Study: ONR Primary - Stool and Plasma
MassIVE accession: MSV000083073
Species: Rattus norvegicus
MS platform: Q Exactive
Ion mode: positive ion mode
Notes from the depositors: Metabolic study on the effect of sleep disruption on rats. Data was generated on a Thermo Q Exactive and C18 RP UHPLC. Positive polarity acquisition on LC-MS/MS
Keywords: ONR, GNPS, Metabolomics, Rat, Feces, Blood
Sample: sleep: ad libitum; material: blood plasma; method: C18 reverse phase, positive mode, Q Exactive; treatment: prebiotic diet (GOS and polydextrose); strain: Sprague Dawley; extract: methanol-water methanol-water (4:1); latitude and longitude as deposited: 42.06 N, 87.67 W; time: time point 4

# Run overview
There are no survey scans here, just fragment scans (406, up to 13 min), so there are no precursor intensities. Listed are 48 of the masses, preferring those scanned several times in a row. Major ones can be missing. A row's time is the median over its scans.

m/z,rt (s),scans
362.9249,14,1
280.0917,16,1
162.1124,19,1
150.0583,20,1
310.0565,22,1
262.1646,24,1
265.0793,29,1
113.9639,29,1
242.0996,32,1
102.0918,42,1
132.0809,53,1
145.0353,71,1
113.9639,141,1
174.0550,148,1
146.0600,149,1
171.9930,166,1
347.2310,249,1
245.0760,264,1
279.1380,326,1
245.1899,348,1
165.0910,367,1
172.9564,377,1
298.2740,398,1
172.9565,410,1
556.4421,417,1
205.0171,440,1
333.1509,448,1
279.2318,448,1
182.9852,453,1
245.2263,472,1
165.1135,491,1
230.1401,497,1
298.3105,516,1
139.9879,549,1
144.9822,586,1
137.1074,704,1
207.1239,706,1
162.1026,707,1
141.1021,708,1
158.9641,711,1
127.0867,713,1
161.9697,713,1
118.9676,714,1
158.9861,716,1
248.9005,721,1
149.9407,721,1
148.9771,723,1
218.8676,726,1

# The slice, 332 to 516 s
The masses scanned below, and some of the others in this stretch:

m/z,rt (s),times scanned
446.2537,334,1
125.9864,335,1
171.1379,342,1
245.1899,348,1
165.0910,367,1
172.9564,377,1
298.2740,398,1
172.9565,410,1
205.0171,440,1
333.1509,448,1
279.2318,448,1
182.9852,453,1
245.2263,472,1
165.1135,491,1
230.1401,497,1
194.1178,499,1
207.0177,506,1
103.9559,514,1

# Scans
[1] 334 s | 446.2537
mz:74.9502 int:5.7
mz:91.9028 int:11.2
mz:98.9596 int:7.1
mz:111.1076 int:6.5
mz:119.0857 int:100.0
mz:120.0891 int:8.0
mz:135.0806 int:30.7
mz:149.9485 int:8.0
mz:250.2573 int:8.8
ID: Tentatively Cc1ccc(C2OC(C(O)CO)C3OC(c4ccc(C)c(C)c4)OC(C)C3O2)cc1C (C25H32O6, [M+NH4]+). (p = 0.53).
Peak assignments: 135.0806 C9H11O+; 119.0857 C9H11+
Structure candidates for C25H32O6 [M+NH4]+, most likely first: 0.53 Cc1ccc(C2OC(C(O)CO)C3OC(c4ccc(C)c(C)c4)OC(C)C3O2)cc1C; 0.47 other

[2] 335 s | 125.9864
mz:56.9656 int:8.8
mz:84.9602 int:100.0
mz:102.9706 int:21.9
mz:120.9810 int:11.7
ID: Reads as calcium adduct ion (CaC3H4NO2+). (p = 0.65)

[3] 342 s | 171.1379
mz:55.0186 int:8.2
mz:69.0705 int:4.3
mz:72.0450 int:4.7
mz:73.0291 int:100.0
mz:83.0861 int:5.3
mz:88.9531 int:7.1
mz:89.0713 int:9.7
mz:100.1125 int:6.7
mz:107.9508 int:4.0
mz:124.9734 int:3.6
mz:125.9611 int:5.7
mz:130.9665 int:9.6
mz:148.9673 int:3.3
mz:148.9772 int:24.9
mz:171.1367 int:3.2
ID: Likely the lipid FA 10:1 (C10H18O2, [M+H]+). (p = 0.74).
Peak assignments: 171.1367 C10H19O2+ (precursor); 83.0861 C6H11+ loss of C4H8O2; 73.0291 C3H5O2+ loss of C7H14; 69.0705 C5H9+; 55.0186 C3H3O+

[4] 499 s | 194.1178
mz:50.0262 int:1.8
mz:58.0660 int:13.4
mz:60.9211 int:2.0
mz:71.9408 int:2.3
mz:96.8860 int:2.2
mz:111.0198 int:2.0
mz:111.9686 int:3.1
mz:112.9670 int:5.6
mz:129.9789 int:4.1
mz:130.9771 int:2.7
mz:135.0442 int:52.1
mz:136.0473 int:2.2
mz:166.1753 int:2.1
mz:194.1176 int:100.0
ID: C11H16NO2+; most likely C11H15NO2 as [M+H]+. No structure assigned. A better scan would help confirm this. (p = 0.84).
Peak assignments: 194.1176 C11H16NO2+ (precursor); 135.0442 C8H7O2+ loss of C3H9N; 58.0660 C3H8N+
Structure candidates for C11H15NO2 [M+H]+, most likely first: 0.22 1,3-Benzodioxolylbutanamine, CCC(N)Cc1ccc2c(c1)OCO2; 0.04 3-[[ethyl(methyl)amino]methyl]benzoic acid, CCN(C)Cc1cccc(C(=O)O)c1; 0.03 CNC(C)Cc1cccc(C(=O)O)c1 (in silico); 0.71 other

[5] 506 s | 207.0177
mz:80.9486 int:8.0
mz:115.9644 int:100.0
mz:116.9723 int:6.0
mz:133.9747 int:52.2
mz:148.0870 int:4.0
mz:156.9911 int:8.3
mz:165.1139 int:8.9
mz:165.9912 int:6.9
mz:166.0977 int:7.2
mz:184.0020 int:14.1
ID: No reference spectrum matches. No formula scored well.

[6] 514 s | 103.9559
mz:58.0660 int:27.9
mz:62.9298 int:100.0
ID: Likely inorganic or metal-containing ion. A better scan would help confirm this. (p = 0.74)

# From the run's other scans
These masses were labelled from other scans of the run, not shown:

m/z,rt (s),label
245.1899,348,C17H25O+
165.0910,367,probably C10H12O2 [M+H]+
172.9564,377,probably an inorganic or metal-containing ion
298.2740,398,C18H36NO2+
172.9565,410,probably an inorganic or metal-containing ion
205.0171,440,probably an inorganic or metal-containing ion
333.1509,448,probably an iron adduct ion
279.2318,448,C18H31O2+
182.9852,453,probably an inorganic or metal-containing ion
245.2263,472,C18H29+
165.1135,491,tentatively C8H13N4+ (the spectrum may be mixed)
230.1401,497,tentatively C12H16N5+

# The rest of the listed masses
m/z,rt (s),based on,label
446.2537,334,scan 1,"tentatively Cc1ccc(C2OC(C(O)CO)C3OC(c4ccc(C)c(C)c4)OC(C)C3O2)cc1C, C25H32O6 [M+NH4]+, usually a lab contaminant"
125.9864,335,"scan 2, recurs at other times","probably a calcium adduct ion (perhaps background, or a peak's tail)"
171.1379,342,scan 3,"likely FA 10:1, C10H18O2 [M+H]+"
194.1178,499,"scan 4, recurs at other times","probably C11H15NO2 [M+H]+ (perhaps background, or a peak's tail)"
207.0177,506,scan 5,unassigned
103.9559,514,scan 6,probably an inorganic or metal-containing ion